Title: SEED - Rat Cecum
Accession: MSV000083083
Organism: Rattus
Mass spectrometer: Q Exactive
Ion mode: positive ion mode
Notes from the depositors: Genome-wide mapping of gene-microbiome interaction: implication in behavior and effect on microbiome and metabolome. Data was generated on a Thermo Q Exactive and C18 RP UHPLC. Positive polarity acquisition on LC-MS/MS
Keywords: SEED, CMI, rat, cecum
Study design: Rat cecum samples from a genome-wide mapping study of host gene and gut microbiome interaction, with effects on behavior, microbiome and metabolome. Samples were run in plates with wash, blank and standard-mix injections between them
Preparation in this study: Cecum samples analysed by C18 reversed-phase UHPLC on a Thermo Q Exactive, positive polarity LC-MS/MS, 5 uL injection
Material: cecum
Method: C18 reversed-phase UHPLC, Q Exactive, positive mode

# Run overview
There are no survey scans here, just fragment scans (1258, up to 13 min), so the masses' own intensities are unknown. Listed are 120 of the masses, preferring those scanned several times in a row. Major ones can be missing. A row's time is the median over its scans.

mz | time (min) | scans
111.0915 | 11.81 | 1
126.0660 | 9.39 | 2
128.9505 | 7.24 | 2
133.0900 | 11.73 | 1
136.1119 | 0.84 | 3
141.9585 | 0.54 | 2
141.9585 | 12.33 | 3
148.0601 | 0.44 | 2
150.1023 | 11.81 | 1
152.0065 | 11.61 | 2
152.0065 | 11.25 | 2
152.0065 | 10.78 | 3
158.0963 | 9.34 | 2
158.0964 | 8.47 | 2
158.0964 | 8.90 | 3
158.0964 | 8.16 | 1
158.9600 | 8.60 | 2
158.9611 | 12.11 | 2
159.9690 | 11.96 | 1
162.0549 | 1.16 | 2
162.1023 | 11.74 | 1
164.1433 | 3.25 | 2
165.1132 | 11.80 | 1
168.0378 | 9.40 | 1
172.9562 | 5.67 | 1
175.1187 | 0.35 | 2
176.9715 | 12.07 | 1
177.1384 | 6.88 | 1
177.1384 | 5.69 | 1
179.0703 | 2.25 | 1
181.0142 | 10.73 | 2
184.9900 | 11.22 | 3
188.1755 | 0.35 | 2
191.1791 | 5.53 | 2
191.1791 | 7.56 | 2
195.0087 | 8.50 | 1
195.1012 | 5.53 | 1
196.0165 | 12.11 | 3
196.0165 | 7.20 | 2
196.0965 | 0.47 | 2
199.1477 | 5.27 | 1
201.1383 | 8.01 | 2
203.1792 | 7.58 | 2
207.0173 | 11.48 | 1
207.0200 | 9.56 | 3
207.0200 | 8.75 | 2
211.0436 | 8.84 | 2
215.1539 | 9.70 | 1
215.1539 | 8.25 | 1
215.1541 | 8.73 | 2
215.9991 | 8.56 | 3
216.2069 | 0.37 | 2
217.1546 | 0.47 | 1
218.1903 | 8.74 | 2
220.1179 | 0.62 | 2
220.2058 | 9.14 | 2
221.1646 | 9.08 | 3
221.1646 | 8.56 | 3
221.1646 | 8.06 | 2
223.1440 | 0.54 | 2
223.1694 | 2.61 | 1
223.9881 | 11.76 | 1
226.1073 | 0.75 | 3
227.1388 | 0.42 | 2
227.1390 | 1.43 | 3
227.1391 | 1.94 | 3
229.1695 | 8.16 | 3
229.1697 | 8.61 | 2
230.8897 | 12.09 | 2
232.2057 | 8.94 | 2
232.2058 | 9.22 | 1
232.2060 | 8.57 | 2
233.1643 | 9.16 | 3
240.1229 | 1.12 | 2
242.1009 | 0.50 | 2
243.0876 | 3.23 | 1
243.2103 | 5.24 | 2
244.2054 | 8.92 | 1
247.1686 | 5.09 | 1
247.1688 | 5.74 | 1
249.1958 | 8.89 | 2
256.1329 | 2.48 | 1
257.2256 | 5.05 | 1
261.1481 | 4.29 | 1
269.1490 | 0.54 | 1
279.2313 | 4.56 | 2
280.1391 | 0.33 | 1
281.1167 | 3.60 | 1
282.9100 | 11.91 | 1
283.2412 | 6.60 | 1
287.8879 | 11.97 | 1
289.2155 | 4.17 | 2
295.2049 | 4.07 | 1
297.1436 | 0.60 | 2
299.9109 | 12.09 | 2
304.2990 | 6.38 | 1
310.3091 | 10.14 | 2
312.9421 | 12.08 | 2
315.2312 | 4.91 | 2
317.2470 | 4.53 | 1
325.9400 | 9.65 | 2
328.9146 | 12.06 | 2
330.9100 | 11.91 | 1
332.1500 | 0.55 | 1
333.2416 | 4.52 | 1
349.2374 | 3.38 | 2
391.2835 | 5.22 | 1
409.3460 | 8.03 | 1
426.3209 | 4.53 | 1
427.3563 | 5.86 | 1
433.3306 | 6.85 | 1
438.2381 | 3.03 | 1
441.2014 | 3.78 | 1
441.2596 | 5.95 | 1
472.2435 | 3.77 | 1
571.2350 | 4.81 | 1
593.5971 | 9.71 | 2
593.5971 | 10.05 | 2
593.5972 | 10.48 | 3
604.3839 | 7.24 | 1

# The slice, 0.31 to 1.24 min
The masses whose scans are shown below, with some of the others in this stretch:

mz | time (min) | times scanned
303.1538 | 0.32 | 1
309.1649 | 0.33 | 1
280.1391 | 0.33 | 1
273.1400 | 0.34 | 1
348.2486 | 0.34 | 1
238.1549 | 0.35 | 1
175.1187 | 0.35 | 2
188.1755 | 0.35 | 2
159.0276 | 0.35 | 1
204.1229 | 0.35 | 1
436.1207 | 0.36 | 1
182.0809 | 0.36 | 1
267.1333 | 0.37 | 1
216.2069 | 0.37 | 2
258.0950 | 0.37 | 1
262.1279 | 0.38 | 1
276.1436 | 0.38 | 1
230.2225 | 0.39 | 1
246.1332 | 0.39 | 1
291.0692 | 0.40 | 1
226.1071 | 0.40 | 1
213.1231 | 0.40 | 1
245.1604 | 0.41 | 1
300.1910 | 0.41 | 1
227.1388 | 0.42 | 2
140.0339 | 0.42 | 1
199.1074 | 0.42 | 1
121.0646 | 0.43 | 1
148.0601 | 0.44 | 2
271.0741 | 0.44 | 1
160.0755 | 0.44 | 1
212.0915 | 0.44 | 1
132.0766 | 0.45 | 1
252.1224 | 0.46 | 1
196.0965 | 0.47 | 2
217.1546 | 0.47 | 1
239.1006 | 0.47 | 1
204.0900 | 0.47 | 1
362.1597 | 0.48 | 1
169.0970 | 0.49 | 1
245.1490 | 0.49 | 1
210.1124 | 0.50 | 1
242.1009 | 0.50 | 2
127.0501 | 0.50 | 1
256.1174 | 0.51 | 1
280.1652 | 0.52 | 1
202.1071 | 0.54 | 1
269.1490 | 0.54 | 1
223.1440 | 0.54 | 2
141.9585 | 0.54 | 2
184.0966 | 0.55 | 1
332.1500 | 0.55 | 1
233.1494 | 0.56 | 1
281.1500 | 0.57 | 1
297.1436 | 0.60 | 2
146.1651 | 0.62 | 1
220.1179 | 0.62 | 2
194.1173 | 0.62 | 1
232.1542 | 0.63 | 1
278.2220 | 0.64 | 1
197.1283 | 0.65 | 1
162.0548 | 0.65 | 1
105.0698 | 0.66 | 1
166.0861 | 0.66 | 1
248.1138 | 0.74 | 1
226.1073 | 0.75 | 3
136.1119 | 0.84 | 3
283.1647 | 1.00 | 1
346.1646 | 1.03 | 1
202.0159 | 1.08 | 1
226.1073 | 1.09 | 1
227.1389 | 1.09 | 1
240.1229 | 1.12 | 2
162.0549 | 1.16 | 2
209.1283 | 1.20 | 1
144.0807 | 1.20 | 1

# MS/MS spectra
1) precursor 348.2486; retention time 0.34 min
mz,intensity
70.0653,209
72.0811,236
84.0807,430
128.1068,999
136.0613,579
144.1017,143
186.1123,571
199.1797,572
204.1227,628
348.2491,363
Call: Ion C16H34N3O5+, likely [M+H]+ of C16H33N3O5; structure open.
Peaks:
m/z 348.2491 C16H34N3O5+ precursor
m/z 204.1227 C9H18NO4+
m/z 199.1797 C11H23N2O+
m/z 186.1123 C9H16NO3+
m/z 144.1017 C7H14NO2+
m/z 128.1068 C7H14NO+
m/z 84.0807 C5H10N+
m/z 72.0811 C4H10N+
m/z 70.0653 C4H8N+

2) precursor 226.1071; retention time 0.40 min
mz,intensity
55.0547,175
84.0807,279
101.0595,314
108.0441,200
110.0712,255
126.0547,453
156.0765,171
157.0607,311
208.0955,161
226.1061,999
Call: Ion C11H16NO4+, likely [M+H]+ of C11H15NO4; structure open.
Peaks:
m/z 226.1061 C11H16NO4+ precursor
m/z 126.0547 C6H8NO2+
m/z 108.0441 C6H6NO+
m/z 101.0595 C5H9O2+
m/z 84.0807 C5H10N+
m/z 55.0547 C4H7+

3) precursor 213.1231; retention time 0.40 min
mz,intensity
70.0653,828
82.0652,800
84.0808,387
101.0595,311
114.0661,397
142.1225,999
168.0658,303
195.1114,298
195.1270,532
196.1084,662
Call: Ion formula probably C10H17N2O3+.
Peaks:
m/z 168.0658 C8H10NO3+ (loss of C2H7N)
m/z 142.1225 C8H16NO+ (loss of C2HNO2)
m/z 101.0595 C5H9O2+
m/z 84.0808 C5H10N+
m/z 82.0652 C5H8N+
m/z 70.0653 C4H8N+

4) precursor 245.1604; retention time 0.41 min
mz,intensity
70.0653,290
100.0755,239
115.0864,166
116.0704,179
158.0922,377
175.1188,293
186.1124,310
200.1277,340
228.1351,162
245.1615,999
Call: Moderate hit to C4:0 N-Acyl Arginine, CCCC(=O)NC(CCCN=C(N)N)C(=O)O; C10H20N4O3 as [M+H]+. The formula is firmer than the structure.
Peaks:
m/z 245.1615 C10H21N4O3+ precursor
m/z 186.1124 C9H16NO3+ (loss of CH5N3)
m/z 175.1188 C6H15N4O2+ (loss of C4H6O)
m/z 158.0922 C6H12N3O2+ (loss of C4H9NO)
m/z 116.0704 C5H10NO2+
m/z 115.0864 C5H11N2O+
m/z 100.0755 C5H10NO+
m/z 70.0653 C4H8N+

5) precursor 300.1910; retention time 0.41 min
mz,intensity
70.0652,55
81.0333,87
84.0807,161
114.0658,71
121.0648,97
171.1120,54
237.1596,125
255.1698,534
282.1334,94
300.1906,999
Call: Ion formula probably C14H26N3O4+. This ion alone may not settle the call.
Peaks:
m/z 300.1906 C14H26N3O4+ precursor
m/z 255.1698 C13H23N2O3+ (loss of CH3NO)
m/z 237.1596 C13H21N2O2+ (loss of CH5NO2)
m/z 171.1120 C8H15N2O2+
m/z 121.0648 C8H9O+
m/z 114.0658 C4H8N3O+
m/z 84.0807 C5H10N+
m/z 81.0333 C5H5O+
m/z 70.0652 C4H8N+

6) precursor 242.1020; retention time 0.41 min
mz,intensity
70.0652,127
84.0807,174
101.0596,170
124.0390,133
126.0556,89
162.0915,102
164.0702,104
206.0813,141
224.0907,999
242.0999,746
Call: Losses from the precursor: H2O to 224.0907, 2 H2O to 206.0813. Tentative formulas, best first: C11H16NO5+, score 0.92. Top candidate: [M+H]+ of C11H15NO5. If C11H16NO5+: assigned product ions: 224.0907 C11H14NO4+, 206.0813 C11H12NO3+, 164.0702 C9H10NO2+, 162.0915 C10H12NO+, 126.0556 C6H8NO2+, 124.0390 C6H6NO2+, 101.0596 C5H9O2+, 84.0807 C5H10N+, 70.0652 C4H8N+. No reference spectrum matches.

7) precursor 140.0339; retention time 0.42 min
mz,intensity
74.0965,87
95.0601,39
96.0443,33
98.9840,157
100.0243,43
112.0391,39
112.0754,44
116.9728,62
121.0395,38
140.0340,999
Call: Ion formula probably C6H6NO3+.

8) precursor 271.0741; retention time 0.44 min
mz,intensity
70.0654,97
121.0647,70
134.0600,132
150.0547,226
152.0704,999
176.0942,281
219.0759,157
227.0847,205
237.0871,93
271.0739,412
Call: [M+H]+ of C11H14N2O4S; best candidate, uncertain: Cc1ncc(CO)c(C2NC(C(=O)O)CS2)c1O.
Structure candidates for C11H14N2O4S [M+H]+, most likely first:
54% Cc1ncc(CO)c(C2NC(C(=O)O)CS2)c1O
7% Cc1ncc(CO)c(C=NC(CS)C(=O)O)c1O (in silico)
39% other
Peaks:
m/z 271.0739 C11H15N2O4S+ precursor
m/z 237.0871 C11H13N2O4+ (loss of H2S)
m/z 227.0847 C10H15N2O2S+ (loss of CO2)
m/z 219.0759 C11H11N2O3+
m/z 176.0942 C10H12N2O+•
m/z 152.0704 C8H10NO2+
m/z 150.0547 C8H8NO2+
m/z 134.0600 C8H8NO+
m/z 121.0647 C8H9O+
m/z 70.0654 C4H8N+

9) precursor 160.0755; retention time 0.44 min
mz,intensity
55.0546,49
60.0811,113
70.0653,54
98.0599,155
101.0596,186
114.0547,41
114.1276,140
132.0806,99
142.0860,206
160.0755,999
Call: Ion C10H10NO+, likely [M+H]+ of C10H9NO; structure open.

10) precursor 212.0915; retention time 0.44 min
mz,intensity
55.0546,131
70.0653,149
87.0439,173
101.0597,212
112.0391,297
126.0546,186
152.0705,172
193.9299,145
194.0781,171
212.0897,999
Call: Losses from the precursor: C2H4O2 to 152.0705. Tentative formulas, best first: C10H14NO4+, score 0.88. Top candidate: [M+H]+ of C10H13NO4. If C10H14NO4+: fragment formulas: 152.0705 C8H10NO2+, 126.0546 C6H8NO2+, 112.0391 C5H6NO2+, 101.0597 C5H9O2+, 87.0439 C4H7O2+, 70.0653 C4H8N+, 55.0546 C4H7+. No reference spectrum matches.

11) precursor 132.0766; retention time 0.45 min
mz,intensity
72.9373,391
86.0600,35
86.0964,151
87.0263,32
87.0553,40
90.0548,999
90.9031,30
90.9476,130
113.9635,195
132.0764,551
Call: [M+H]+ of C4H9N3O2, probably Creatine, CN(CC(=O)O)C(=N)N. Likely class: Carboxylic acids and derivatives.
Structure candidates for C4H9N3O2 [M+H]+, most likely first:
87% Creatine, CN(CC(=O)O)C(=N)N
13% other
Peaks:
m/z 132.0764 C4H10N3O2+ precursor
m/z 90.0548 C3H8NO2+ (loss of CH2N2)
m/z 87.0553 C3H7N2O+ (loss of CH3NO)

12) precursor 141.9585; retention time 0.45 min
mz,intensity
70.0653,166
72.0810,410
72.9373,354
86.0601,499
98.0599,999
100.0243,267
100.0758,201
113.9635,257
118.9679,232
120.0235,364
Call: Probably not a sample metabolite as such: iron adduct ion, FeC3H4NO2+. A better scan would help confirm this.

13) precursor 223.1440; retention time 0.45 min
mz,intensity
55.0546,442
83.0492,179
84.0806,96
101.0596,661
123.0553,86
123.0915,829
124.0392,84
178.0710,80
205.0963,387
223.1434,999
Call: Ion formula probably C12H19N2O2+.
Peaks:
m/z 223.1434 C12H19N2O2+ precursor
m/z 124.0392 C6H6NO2+ (loss of C6H13N)
m/z 123.0915 C7H11N2+
m/z 123.0553 C6H7N2O+
m/z 101.0596 C5H9O2+
m/z 84.0806 C5H10N+
m/z 83.0492 C5H7O+
m/z 55.0546 C4H7+

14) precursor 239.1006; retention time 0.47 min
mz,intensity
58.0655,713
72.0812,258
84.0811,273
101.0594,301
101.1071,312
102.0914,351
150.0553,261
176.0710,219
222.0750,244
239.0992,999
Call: Losses from the precursor: NH3 to 222.0750. Low-mass fragments fit 102.0914 C5H12NO+, 101.1071 C5H13N2+, 101.0594 C5H9O2+, 84.0811 C5H10N+, 72.0812 C4H10N+, 58.0655 C3H8N+. Possible markers: 84.0811 (lysine or pipecolate immonium). Tentative formulas, best first: C9H16N2NaO4+, score 0.12. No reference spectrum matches.

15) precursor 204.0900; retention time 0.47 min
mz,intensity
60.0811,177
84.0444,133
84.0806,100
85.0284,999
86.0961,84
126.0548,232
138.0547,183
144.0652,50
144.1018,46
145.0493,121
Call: Low-mass fragments fit 138.0547 C7H8NO2+, 86.0961 C5H12N+, 84.0806 C5H10N+, 84.0444 C4H6NO+, 60.0811 C3H10N+. No confident formula. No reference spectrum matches.

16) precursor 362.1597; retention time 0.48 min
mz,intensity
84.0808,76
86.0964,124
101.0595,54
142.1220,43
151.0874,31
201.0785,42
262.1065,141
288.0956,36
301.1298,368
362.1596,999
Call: Tentative formulas, best first: C19H24NO6+, score 0.89. If C19H24NO6+: assigned ions: 262.1065 C14H16NO4+, 142.1220 C8H16NO+, 101.0595 C5H9O2+, 86.0964 C5H12N+, 84.0808 C5H10N+. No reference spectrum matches.

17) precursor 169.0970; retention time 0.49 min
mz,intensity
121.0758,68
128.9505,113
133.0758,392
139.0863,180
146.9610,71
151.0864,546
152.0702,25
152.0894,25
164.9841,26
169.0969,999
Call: Composition C8H13N2O2+; not identified further.
Peaks:
m/z 169.0969 C8H13N2O2+ precursor
m/z 152.0702 C8H10NO2+ (loss of NH3)
m/z 151.0864 C8H11N2O+ (loss of H2O)
m/z 139.0863 C7H11N2O+ (loss of CH2O)
m/z 133.0758 C8H9N2+ (loss of 2 H2O)
m/z 121.0758 C7H9N2+ (loss of CH4O2)

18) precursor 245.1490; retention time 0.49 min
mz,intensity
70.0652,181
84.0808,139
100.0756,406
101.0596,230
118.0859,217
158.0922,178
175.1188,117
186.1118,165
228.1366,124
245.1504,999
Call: Ion C11H21N2O4+, likely [M+H]+ of C11H20N2O4; structure open.
Peaks:
m/z 245.1504 C11H21N2O4+ precursor
m/z 186.1118 C9H16NO3+ (loss of C2H5NO)
m/z 118.0859 C5H12NO2+
m/z 101.0596 C5H9O2+
m/z 100.0756 C5H10NO+
m/z 84.0808 C5H10N+
m/z 70.0652 C4H8N+

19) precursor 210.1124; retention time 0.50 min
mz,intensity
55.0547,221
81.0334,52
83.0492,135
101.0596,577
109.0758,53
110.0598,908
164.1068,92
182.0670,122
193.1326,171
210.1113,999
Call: Composition C11H16NO3+; not identified further.
Peaks:
m/z 210.1113 C11H16NO3+ precursor
m/z 164.1068 C10H14NO+ (loss of CH2O2)
m/z 110.0598 C6H8NO+
m/z 101.0596 C5H9O2+
m/z 83.0492 C5H7O+
m/z 81.0334 C5H5O+
m/z 55.0547 C4H7+

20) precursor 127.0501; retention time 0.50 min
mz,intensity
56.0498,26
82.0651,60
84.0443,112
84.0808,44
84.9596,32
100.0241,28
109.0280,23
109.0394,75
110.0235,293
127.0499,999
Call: [M+H]+ of C5H6N2O2, probably Thymine, Cc1cnc(O)nc1O. Likely class: Diazines.
Structure candidates for C5H6N2O2 [M+H]+, most likely first:
88% Thymine, Cc1cnc(O)nc1O
12% other
Peaks:
m/z 127.0499 C5H7N2O2+ precursor
m/z 110.0235 C5H4NO2+ (loss of NH3)
m/z 109.0394 C5H5N2O+ (loss of H2O)
m/z 84.0443 C4H6NO+ (loss of HNCO)
m/z 56.0498 C3H6N+ (loss of C2HNO2)

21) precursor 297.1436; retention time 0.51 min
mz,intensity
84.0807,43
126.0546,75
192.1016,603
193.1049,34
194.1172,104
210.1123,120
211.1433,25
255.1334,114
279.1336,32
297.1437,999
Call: Ion C14H21N2O5+, likely [M+H]+ of C14H20N2O5; structure open. Likely class: Carboxylic acids and derivatives.
Structure candidates for C14H20N2O5 [M+H]+, most likely first:
10% CC(=O)NC(CCCCn1cc(O)c(=O)cc1C)C(=O)O (in silico)
5% CC(=O)NC(CCCCn1ccc(=O)c(O)c1C)C(=O)O (in silico)
3% CC(=O)NC(CCCCNCC(=O)c1ccco1)C(=O)O (in silico)
82% other
Peaks:
m/z 297.1437 C14H21N2O5+ precursor
m/z 279.1336 C14H19N2O4+ (loss of H2O)
m/z 255.1334 C12H19N2O4+ (loss of C2H2O)
m/z 211.1433 C11H19N2O2+ (loss of C3H2O3)
m/z 210.1123 C11H16NO3+ (loss of C3H5NO2)
m/z 194.1172 C11H16NO2+
m/z 192.1016 C11H14NO2+
m/z 126.0546 C6H8NO2+
m/z 84.0807 C5H10N+

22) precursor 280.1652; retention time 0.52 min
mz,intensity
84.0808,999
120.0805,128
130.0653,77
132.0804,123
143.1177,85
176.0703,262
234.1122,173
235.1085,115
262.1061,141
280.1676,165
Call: Composition C14H22N3O3+; not identified further.
Peaks:
m/z 280.1676 C14H22N3O3+ precursor
m/z 234.1122 C13H16NO3+ (loss of CH6N2)
m/z 176.0703 C10H10NO2+
m/z 143.1177 C7H15N2O+
m/z 132.0804 C9H10N+
m/z 130.0653 C9H8N+
m/z 120.0805 C8H10N+
m/z 84.0808 C5H10N+

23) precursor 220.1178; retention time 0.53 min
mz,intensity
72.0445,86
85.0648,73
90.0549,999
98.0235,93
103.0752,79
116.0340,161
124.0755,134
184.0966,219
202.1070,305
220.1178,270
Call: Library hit: pantothenic acid; C9H17NO5; [M+H]+; CC(C)(CO)C(O)C(=O)NCCC(=O)O. A positional isomer or stereoisomer could give the same spectrum. Belongs to Organic oxygen compounds > Organooxygen compounds.
Peaks:
m/z 220.1178 C9H18NO5+ precursor
m/z 202.1070 C9H16NO4+ (loss of H2O)
m/z 184.0966 C9H14NO3+ (loss of 2 H2O)
m/z 124.0755 C7H10NO+
m/z 116.0340 C4H6NO3+ (piece *C(=O)NCCC(=O)O)
m/z 103.0752 C5H11O2+ (piece *C(O)C(C)(C)CO)
m/z 98.0235 C4H4NO2+
m/z 90.0549 C3H8NO2+
m/z 85.0648 C5H9O+
m/z 72.0445 C3H6NO+

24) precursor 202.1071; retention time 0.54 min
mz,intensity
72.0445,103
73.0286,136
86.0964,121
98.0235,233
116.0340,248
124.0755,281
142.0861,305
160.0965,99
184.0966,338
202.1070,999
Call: Composition C9H16NO4+; not identified further. Likely class: Organooxygen compounds.
Peaks:
m/z 202.1070 C9H16NO4+ precursor
m/z 184.0966 C9H14NO3+ (loss of H2O)
m/z 160.0965 C7H14NO3+ (loss of C2H2O)
m/z 142.0861 C7H12NO2+ (loss of C2H4O2)
m/z 124.0755 C7H10NO+ (loss of C2H6O3)
m/z 116.0340 C4H6NO3+ (loss of C5H10O)
m/z 98.0235 C4H4NO2+
m/z 86.0964 C5H12N+
m/z 73.0286 C3H5O2+
m/z 72.0445 C3H6NO+

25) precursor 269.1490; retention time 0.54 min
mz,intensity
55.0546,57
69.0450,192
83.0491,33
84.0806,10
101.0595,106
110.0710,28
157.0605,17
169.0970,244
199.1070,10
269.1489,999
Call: Ion formula probably C13H21N2O4+. This ion alone may not settle the call.
Peaks:
m/z 269.1489 C13H21N2O4+ precursor
m/z 199.1070 C9H15N2O3+ (loss of C4H6O)
m/z 169.0970 C8H13N2O2+
m/z 157.0605 C6H9N2O3+
m/z 101.0595 C5H9O2+
m/z 84.0806 C5H10N+
m/z 83.0491 C5H7O+
m/z 69.0450 C3H5N2+
m/z 55.0546 C4H7+

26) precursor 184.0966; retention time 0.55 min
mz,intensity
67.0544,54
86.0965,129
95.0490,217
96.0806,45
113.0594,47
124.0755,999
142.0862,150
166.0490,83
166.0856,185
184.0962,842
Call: Elutes with scan 23, and the two masses fit one molecule, C9H17NO5, as [M+H]+ there and [M+H-2H2O]+ here. The ion is then C9H14NO3+.
Peaks:
m/z 184.0962 C9H14NO3+ precursor
m/z 166.0856 C9H12NO2+ (loss of H2O)
m/z 142.0862 C7H12NO2+ (loss of C2H2O)
m/z 124.0755 C7H10NO+ (loss of C2H4O2)
m/z 113.0594 C6H9O2+ (loss of C3H5NO)
m/z 96.0806 C6H10N+ (loss of C3H4O3)
m/z 95.0490 C6H7O+ (loss of C3H7NO2)
m/z 86.0965 C5H12N+ (loss of C4H2O3)
m/z 67.0544 C5H7+

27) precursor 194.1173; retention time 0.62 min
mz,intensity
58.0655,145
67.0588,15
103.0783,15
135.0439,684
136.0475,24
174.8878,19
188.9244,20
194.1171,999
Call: Composition C11H16NO2+; not identified further.
Structure candidates for C11H16NO2 [M]+, most likely first:
15% (4-carboxyphenyl)methyl-trimethylazanium, C[N+](C)(C)Cc1ccc(C(=O)O)cc1
7% C[N+](C)(C)CC(=O)c1ccc(O)cc1 (in silico)
78% other
Peaks:
m/z 194.1171 C11H16NO2+ precursor
m/z 135.0439 C8H7O2+ (loss of C3H9N)
m/z 58.0655 C3H8N+

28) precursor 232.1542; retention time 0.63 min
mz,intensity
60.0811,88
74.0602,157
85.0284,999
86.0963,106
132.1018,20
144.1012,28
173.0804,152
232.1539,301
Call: acylcarnitine; CAR 4:0; C11H21NO4; [M+H]+. Branching and the place of the chain on the backbone are not determined.
Peaks:
m/z 232.1539 C11H22NO4+ precursor
m/z 173.0804 C8H13O4+ (loss of C3H9N)
m/z 86.0963 C5H12N+
m/z 85.0284 C4H5O2+
m/z 74.0602 C3H8NO+
m/z 60.0811 C3H10N+

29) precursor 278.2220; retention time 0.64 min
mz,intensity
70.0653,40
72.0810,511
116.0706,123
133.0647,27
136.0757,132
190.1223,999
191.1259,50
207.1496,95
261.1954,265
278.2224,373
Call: Ion C16H28N3O+, likely [M+H]+ of C16H27N3O; structure open.
Structure candidates for C16H27N3O [M+H]+, most likely first:
14% NCCCCNCCCNC(=O)CCc1ccccc1 (in silico)
5% CCc1ccc(C(=O)NCCCNCCCCN)cc1 (in silico)
3% NCCCNCCCCNC(=O)CCc1ccccc1 (in silico)
78% other
Peaks:
m/z 278.2224 C16H28N3O+ precursor
m/z 261.1954 C16H25N2O+ (loss of NH3)
m/z 207.1496 C12H19N2O+ (loss of C4H9N)
m/z 190.1223 C12H16NO+ (loss of C4H12N2)
m/z 136.0757 C8H10NO+
m/z 72.0810 C4H10N+

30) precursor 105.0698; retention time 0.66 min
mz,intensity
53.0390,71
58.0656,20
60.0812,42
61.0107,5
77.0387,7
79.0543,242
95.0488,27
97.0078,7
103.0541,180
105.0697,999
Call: Composition C8H9+; not identified further.
Peaks:
m/z 105.0697 C8H9+ precursor
m/z 79.0543 C6H7+ (loss of C2H2)
m/z 53.0390 C4H5+ (loss of C4H4)

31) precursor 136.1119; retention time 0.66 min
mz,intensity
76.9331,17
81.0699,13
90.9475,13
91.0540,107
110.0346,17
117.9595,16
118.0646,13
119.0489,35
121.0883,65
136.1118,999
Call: Composition C9H14N+; not identified further.
Peaks:
m/z 136.1118 C9H14N+ precursor
m/z 121.0883 C8H11N+•
m/z 91.0540 C7H7+ (loss of C2H7N)
m/z 81.0699 C6H9+ (loss of C3H5N)

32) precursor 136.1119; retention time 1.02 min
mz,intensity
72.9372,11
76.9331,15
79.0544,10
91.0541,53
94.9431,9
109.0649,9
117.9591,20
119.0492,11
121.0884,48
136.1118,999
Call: Composition C9H14N+; not identified further.
Peaks:
m/z 136.1118 C9H14N+ precursor
m/z 121.0884 C8H11N+•
m/z 91.0541 C7H7+ (loss of C2H7N)
m/z 79.0544 C6H7+ (loss of C3H7N)

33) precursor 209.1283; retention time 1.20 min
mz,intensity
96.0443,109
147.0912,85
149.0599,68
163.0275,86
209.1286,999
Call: Composition C11H17N2O2+; not identified further.
Peaks:
m/z 209.1286 C11H17N2O2+ precursor
m/z 149.0599 C9H9O2+ (loss of C2H8N2)
m/z 147.0912 C9H11N2+ (loss of C2H6O2)
m/z 96.0443 C5H6NO+

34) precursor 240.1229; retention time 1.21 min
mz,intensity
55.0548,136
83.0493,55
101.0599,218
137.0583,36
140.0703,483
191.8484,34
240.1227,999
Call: Composition C12H18NO4+; not identified further.
Structure candidates for C12H17NO4 [M+H]+, most likely first:
17% CCc1c(O)c(=O)ccn1CCCCC(=O)O (in silico)
83% other
Peaks:
m/z 240.1227 C12H18NO4+ precursor
m/z 140.0703 C7H10NO2+
m/z 101.0599 C5H9O2+
m/z 83.0493 C5H7O+
m/z 55.0548 C4H7+

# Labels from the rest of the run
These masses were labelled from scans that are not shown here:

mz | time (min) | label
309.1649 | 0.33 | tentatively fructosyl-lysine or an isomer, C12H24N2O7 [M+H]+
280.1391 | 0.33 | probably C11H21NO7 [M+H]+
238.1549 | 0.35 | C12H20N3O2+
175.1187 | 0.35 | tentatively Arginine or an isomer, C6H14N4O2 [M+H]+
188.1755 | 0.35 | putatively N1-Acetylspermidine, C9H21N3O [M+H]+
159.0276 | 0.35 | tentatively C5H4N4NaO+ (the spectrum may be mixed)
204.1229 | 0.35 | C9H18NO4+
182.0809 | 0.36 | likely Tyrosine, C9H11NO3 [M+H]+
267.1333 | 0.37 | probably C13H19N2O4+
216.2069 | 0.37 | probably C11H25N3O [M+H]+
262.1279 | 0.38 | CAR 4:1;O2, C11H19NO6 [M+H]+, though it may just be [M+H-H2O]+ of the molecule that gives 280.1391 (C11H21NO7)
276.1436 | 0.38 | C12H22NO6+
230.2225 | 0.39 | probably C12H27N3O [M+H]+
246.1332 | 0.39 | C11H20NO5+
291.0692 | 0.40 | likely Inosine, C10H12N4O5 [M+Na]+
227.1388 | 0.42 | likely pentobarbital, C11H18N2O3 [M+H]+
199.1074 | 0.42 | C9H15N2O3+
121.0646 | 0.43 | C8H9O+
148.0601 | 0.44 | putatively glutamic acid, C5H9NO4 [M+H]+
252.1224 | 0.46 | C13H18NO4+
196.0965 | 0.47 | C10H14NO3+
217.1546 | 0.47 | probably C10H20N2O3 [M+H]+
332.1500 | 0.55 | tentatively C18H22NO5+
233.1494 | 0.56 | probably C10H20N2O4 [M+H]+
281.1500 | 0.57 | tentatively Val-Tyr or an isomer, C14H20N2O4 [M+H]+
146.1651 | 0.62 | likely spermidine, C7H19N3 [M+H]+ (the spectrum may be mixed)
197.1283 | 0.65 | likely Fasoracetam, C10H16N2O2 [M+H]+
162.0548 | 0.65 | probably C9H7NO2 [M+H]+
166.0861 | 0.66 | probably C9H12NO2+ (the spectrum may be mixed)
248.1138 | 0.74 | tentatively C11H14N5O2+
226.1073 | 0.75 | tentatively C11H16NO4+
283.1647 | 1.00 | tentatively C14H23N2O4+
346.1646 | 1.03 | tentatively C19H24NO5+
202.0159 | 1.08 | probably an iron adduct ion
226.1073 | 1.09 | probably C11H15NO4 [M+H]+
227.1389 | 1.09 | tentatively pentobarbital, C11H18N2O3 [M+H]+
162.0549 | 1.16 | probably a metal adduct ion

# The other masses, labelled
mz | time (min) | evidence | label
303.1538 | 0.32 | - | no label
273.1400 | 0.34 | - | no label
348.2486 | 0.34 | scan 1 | probably C16H33N3O5 [M+H]+
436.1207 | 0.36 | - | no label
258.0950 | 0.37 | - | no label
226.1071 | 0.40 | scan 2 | probably C11H15NO4 [M+H]+
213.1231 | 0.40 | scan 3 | tentatively C10H17N2O3+
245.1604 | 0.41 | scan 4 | tentatively C4:0 N-Acyl Arginine or an isomer, C10H20N4O3 [M+H]+
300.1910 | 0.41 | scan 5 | tentatively C14H26N3O4+
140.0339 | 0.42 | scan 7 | tentatively C6H6NO3+
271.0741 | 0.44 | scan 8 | tentatively Cc1ncc(CO)c(C2NC(C(=O)O)CS2)c1O, C11H14N2O4S [M+H]+
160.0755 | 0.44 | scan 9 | probably C10H9NO [M+H]+
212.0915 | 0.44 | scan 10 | no label
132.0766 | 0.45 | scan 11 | likely Creatine, C4H9N3O2 [M+H]+
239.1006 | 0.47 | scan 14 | no label
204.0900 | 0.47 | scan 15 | no label
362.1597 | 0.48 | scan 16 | no label
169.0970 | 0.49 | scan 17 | C8H13N2O2+
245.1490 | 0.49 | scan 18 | probably C11H20N2O4 [M+H]+
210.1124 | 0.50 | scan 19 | C11H16NO3+
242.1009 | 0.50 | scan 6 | no label
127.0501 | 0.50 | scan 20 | likely Thymine, C5H6N2O2 [M+H]+
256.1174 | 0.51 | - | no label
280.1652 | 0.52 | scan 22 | C14H22N3O3+
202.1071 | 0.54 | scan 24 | C9H16NO4+
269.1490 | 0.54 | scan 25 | tentatively C13H21N2O4+
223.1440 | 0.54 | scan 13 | tentatively C12H19N2O2+
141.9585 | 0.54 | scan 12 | probably an iron adduct ion
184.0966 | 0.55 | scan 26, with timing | probably [M+H-2H2O]+ of the molecule that gives 220.1179 (putatively pantothenic acid)
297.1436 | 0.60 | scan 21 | probably C14H20N2O5 [M+H]+
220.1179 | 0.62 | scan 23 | putatively pantothenic acid, C9H17NO5 [M+H]+
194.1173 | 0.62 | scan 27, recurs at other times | C11H16NO2+ (perhaps background, or a peak's tail)
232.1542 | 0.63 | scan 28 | CAR 4:0, C11H21NO4 [M+H]+
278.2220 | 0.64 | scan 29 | probably C16H27N3O [M+H]+
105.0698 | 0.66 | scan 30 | C8H9+
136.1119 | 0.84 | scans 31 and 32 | C9H14N+
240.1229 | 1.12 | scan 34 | C12H18NO4+
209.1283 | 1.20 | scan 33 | C11H17N2O2+
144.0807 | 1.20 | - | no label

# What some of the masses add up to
- At 0.62 min, 2 masses probably come from one molecule, putatively pantothenic acid (C9H17NO5): 220.1179 [M+H]+ and 184.0966 [M+H-2H2O]+.